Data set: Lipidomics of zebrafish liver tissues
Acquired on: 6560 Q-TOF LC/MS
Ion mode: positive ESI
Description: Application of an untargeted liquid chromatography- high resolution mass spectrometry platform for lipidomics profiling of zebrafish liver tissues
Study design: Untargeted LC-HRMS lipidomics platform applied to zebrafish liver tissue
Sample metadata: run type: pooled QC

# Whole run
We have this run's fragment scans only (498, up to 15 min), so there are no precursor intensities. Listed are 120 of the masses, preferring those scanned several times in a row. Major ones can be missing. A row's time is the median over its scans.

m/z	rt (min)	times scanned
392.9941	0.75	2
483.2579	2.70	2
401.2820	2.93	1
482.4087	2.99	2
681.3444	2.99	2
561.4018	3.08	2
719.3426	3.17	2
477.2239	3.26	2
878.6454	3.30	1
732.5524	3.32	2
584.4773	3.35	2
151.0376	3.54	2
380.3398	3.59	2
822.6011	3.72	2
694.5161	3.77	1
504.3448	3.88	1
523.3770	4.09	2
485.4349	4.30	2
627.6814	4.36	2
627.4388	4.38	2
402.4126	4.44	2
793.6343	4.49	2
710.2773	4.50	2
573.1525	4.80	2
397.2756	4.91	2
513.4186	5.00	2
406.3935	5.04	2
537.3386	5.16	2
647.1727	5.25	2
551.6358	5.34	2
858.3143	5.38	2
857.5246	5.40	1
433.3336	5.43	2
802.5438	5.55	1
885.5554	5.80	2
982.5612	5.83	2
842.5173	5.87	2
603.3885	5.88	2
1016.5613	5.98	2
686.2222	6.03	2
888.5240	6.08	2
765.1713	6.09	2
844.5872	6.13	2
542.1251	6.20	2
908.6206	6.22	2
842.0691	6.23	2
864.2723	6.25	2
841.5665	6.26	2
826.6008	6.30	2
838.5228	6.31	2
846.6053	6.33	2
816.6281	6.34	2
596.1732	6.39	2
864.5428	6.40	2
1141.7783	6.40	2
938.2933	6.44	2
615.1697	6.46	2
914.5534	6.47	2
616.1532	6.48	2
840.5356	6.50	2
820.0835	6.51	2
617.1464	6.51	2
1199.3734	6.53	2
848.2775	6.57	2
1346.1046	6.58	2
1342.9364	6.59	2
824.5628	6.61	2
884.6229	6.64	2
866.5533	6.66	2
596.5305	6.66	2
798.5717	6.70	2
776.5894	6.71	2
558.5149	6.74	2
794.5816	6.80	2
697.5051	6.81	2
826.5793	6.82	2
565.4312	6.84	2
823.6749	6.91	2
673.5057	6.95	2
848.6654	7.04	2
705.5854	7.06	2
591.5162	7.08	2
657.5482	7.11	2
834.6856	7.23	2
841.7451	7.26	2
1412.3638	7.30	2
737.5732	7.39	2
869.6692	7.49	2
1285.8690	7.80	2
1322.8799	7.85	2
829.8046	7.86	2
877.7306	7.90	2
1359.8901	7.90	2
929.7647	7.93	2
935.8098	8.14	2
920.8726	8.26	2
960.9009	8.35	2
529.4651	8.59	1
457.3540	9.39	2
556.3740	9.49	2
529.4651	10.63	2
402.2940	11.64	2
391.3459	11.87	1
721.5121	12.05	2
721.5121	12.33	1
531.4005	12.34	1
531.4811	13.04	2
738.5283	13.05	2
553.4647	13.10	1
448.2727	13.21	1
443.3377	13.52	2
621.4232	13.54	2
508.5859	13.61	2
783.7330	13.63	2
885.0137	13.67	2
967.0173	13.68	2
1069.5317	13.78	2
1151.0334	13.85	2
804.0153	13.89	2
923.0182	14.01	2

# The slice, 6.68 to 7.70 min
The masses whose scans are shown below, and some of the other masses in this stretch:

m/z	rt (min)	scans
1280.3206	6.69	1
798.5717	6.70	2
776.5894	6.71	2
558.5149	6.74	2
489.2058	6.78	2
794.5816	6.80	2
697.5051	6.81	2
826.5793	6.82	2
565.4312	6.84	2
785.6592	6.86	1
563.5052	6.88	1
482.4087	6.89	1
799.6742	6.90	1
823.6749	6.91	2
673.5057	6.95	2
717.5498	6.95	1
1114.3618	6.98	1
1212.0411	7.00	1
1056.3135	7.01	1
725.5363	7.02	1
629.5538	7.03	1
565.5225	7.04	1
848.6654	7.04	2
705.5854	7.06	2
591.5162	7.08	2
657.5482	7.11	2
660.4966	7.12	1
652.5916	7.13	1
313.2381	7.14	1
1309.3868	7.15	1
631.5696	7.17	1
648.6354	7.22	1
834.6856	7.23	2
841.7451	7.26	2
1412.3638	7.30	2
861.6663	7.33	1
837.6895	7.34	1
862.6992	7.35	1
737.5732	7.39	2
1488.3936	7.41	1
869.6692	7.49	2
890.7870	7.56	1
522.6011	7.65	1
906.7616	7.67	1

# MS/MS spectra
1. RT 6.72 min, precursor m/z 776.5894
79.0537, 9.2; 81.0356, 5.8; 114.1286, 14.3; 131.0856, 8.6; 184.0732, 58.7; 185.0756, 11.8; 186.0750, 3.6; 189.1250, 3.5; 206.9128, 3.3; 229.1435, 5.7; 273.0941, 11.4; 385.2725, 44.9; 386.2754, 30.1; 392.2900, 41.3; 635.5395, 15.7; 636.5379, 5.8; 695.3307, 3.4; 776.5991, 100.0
Small ions: 131.0856 C10H11+, 114.1286 C7H16N+, 79.0537 C6H7+. No confident formula. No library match.

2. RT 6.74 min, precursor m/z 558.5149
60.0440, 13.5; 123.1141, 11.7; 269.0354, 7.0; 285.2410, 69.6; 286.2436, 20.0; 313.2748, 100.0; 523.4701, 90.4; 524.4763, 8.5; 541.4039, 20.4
The ion is C33H68NO5+.
Peak assignments: 285.2410 = C17H33O3+; 313.2748 = C19H37O3+; 523.4701 = C33H63O4+

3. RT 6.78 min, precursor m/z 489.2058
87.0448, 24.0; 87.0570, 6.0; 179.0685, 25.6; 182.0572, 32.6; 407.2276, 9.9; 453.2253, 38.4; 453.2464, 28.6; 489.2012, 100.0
Mass differences fit HCl to 453.2253. Small ions: 87.0448 C4H7O2+. No confident formula. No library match.

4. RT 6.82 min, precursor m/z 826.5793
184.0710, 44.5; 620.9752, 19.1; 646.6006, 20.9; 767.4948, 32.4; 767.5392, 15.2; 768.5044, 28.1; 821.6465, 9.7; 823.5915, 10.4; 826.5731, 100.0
Best ion formula, uncertain: C47H82NNaO7P+.
Peak assignments: 767.4948 = C44H73NaO7P+; 768.5044 = C44H74NaO7P+•; 826.5731 = precursor

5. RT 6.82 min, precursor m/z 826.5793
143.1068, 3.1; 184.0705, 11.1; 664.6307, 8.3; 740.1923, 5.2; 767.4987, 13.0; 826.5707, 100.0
Tentatively the lipid PC 36:1 (C44H86NO8P, [M+K]+). Another ion of the same compound would help confirm this.
Peak assignments: 143.1068 = C8H15O2+; 767.4987 = C41H77KO8P+; 826.5707 = precursor

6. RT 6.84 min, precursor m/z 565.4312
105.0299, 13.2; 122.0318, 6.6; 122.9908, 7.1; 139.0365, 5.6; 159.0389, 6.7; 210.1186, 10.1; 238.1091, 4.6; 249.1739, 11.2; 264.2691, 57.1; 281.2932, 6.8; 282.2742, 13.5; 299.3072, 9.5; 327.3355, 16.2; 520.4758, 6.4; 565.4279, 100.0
Best ion formula, uncertain: C32H62NaO4S+. Another ion of the same compound would help confirm this.

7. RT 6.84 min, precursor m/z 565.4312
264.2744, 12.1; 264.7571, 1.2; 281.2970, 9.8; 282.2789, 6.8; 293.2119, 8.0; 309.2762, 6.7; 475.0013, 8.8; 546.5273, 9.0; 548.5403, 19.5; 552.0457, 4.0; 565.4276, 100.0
Best ion formula, uncertain: C32H62NaO4S+. Another ion of the same compound would help confirm this.

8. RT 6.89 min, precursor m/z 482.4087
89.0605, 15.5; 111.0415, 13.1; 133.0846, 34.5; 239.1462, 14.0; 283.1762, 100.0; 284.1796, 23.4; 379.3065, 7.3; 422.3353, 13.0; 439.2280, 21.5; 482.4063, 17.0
Best ion formula, uncertain: C25H56NO7+. The call may need more than this one scan.

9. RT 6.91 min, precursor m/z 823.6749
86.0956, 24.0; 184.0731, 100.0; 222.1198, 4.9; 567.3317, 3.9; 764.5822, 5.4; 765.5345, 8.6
C48H92N2O6P+; most likely C48H91N2O6P as [M+H]+. No structure assigned.
Peak assignments: 86.0956 = C5H12N+; 184.0731 = C5H15NO4P+

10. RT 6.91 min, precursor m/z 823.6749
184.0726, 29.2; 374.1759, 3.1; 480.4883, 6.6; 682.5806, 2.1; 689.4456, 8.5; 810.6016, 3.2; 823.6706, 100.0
C48H92N2O6P+; most likely C48H91N2O6P as [M+H]+. No structure assigned.
Peak assignments: 184.0726 = C5H15NO4P+; 823.6706 = precursor

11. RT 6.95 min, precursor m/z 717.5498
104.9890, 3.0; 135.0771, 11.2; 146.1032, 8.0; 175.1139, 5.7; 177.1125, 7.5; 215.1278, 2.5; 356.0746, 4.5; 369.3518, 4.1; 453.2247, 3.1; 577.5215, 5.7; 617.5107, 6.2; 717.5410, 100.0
Best ion formula, uncertain: C45H74NaO5+.
Peak assignments: 135.0771 = C7H12NaO+; 215.1278 = C11H19O4+; 369.3518 = C27H45+; 577.5215 = C37H69O4+; 717.5410 = precursor

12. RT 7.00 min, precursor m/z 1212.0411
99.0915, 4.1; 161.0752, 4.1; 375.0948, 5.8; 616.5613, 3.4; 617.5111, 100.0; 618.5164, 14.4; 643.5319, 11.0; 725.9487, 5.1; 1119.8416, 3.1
Best ion formula, uncertain: C74H140NaO10+. Some main peaks are unassigned, so the spectrum may be mixed.

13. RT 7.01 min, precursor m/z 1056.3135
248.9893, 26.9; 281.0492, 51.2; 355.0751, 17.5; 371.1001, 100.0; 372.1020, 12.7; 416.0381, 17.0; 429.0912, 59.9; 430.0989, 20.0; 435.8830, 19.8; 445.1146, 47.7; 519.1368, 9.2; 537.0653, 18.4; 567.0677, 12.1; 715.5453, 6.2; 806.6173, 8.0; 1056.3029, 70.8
Likely siloxane background ion.

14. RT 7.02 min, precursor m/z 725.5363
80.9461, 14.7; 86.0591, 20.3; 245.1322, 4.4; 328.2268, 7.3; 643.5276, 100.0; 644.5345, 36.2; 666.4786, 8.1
Small ions: 86.0591 C4H8NO+. Ranked ion formulas (unconfirmed): C40H73N2O9+ 0.13. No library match.

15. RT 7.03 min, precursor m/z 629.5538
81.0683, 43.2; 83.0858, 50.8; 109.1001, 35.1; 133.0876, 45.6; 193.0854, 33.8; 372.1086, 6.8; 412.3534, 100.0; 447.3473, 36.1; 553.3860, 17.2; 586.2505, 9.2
Best ion formula, uncertain: C39H74NaO4+.
Peak assignments: 83.0858 = C6H11+; 109.1001 = C8H13+

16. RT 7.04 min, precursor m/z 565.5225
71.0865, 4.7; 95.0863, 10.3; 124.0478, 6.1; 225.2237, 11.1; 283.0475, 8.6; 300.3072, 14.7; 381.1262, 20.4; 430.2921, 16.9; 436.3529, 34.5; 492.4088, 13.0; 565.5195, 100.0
Best ion formula, uncertain: C36H69O4+. A better scan would help confirm this.

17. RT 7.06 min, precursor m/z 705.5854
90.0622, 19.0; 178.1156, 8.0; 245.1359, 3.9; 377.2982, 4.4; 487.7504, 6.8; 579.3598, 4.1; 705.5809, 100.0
Best ion formula, uncertain: C42H82KO5+. Another ion of the same compound would help confirm this.

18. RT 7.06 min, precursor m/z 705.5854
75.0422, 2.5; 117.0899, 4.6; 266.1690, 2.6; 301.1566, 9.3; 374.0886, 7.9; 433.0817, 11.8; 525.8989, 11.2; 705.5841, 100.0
Best ion formula, uncertain: C42H82KO5+. Another ion of the same compound would help confirm this.

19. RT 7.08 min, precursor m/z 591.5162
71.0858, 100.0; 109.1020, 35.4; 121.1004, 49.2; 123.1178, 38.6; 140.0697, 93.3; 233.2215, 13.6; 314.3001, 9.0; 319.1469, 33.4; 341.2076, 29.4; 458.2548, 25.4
Small ions: 123.1178 C9H15+, 121.1004 C9H13+, 109.1020 C8H13+, 71.0858 C5H11+. Ranked ion formulas (unconfirmed): C36H67N2O4+ 0.26. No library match.

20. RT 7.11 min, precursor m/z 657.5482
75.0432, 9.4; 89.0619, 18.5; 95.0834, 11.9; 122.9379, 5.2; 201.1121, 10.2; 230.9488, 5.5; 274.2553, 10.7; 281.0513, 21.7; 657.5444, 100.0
The ion is C40H74NaO5+. Another ion of the same compound would help confirm this.

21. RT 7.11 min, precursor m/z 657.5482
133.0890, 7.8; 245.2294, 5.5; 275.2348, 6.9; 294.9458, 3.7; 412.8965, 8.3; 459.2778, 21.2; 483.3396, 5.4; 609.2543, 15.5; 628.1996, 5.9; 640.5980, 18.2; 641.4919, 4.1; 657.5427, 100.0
The ion is C40H74NaO5+. Another ion of the same compound would help confirm this.

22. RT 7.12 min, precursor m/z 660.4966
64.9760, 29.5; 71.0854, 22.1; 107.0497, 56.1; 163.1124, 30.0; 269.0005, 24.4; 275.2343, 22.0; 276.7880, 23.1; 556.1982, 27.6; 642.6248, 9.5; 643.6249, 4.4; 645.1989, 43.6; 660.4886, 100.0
Small ions: 163.1124 C11H15O+, 107.0497 C7H7O+, 71.0854 C5H11+. No confident formula. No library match.

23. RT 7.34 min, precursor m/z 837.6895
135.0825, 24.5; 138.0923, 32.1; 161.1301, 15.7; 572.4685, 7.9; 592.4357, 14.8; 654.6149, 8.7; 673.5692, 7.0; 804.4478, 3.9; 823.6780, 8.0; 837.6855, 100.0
Tentatively the lipid SM 42:1;O2 (C47H95N2O6P, [M+Na]+). A better scan would help confirm this.

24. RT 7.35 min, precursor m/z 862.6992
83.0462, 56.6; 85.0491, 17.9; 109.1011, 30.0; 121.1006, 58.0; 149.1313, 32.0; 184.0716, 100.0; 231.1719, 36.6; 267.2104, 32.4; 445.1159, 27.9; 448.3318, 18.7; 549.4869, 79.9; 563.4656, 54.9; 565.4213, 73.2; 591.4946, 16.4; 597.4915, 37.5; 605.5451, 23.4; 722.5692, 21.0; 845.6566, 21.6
Small ions: 121.1006 C9H13+, 109.1011 C8H13+. No confident formula. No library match.

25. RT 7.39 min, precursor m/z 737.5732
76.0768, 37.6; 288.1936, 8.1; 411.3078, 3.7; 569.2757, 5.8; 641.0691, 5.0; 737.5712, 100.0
Best ion formula, uncertain: C42H82NaO6S+. Another ion of the same compound would help confirm this.

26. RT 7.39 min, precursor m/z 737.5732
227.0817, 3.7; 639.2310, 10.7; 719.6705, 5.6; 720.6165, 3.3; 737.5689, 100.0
Best ion formula, uncertain: C42H82NaO6S+. Another ion of the same compound would help confirm this.

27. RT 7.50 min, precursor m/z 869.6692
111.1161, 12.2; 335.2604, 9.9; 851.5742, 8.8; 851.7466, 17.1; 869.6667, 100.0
Best ion formula, uncertain: C50H94O9P+.

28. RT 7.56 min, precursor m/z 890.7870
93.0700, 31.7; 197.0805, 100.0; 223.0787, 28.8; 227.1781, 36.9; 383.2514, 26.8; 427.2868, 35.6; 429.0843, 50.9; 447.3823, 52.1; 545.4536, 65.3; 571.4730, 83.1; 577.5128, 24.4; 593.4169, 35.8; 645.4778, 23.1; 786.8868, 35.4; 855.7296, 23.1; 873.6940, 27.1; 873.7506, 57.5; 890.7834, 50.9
The ion is C55H104NO7+. A better scan would help confirm this.

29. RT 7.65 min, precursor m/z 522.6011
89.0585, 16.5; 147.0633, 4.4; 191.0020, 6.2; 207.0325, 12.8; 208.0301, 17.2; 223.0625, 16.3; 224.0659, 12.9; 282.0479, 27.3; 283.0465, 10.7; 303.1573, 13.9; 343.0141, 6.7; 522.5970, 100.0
The ion is C36H76N+.

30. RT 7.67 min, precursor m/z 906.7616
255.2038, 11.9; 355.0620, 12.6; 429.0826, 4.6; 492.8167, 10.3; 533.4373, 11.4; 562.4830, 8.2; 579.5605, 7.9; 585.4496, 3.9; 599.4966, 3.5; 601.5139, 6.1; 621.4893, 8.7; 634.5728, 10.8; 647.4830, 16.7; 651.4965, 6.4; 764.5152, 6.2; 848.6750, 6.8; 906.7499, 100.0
Best ion formula, uncertain: C58H100NO6+.

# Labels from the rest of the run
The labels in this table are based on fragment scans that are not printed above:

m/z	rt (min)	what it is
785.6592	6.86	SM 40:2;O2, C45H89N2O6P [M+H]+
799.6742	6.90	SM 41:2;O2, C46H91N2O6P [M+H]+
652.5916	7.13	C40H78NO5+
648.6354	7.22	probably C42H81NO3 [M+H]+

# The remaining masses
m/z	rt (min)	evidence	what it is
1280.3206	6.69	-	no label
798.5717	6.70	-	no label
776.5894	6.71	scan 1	no label
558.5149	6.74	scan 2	C33H68NO5+
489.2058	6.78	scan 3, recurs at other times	no label (perhaps background, or a peak's tail)
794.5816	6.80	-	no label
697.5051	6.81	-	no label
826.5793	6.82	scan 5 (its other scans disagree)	tentatively PC 36:1, C44H86NO8P [M+K]+
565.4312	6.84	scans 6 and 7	tentatively C32H62NaO4S+
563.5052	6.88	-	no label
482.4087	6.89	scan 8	tentatively C25H56NO7+
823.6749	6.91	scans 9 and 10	probably C48H91N2O6P [M+H]+
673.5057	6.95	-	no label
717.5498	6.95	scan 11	tentatively C45H74NaO5+
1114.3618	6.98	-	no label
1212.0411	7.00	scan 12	tentatively C74H140NaO10+ (the spectrum may be mixed)
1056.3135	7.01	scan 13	probably a siloxane background ion
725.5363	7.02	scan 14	no label
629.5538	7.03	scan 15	tentatively C39H74NaO4+
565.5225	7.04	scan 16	tentatively C36H69O4+
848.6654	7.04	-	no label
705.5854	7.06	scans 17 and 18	tentatively C42H82KO5+
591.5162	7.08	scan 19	no label
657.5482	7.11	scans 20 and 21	probably C40H74NaO5+
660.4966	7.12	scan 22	no label
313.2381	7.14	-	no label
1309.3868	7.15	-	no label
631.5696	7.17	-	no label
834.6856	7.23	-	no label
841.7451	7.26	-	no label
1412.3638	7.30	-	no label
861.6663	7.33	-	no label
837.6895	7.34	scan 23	tentatively SM 42:1;O2, C47H95N2O6P [M+Na]+
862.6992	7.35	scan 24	no label
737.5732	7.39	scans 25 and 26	tentatively C42H82NaO6S+
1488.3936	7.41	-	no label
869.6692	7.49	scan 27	tentatively C50H94O9P+
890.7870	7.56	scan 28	probably C55H104NO7+
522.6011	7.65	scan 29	probably C36H76N+
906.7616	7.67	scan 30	tentatively C58H100NO6+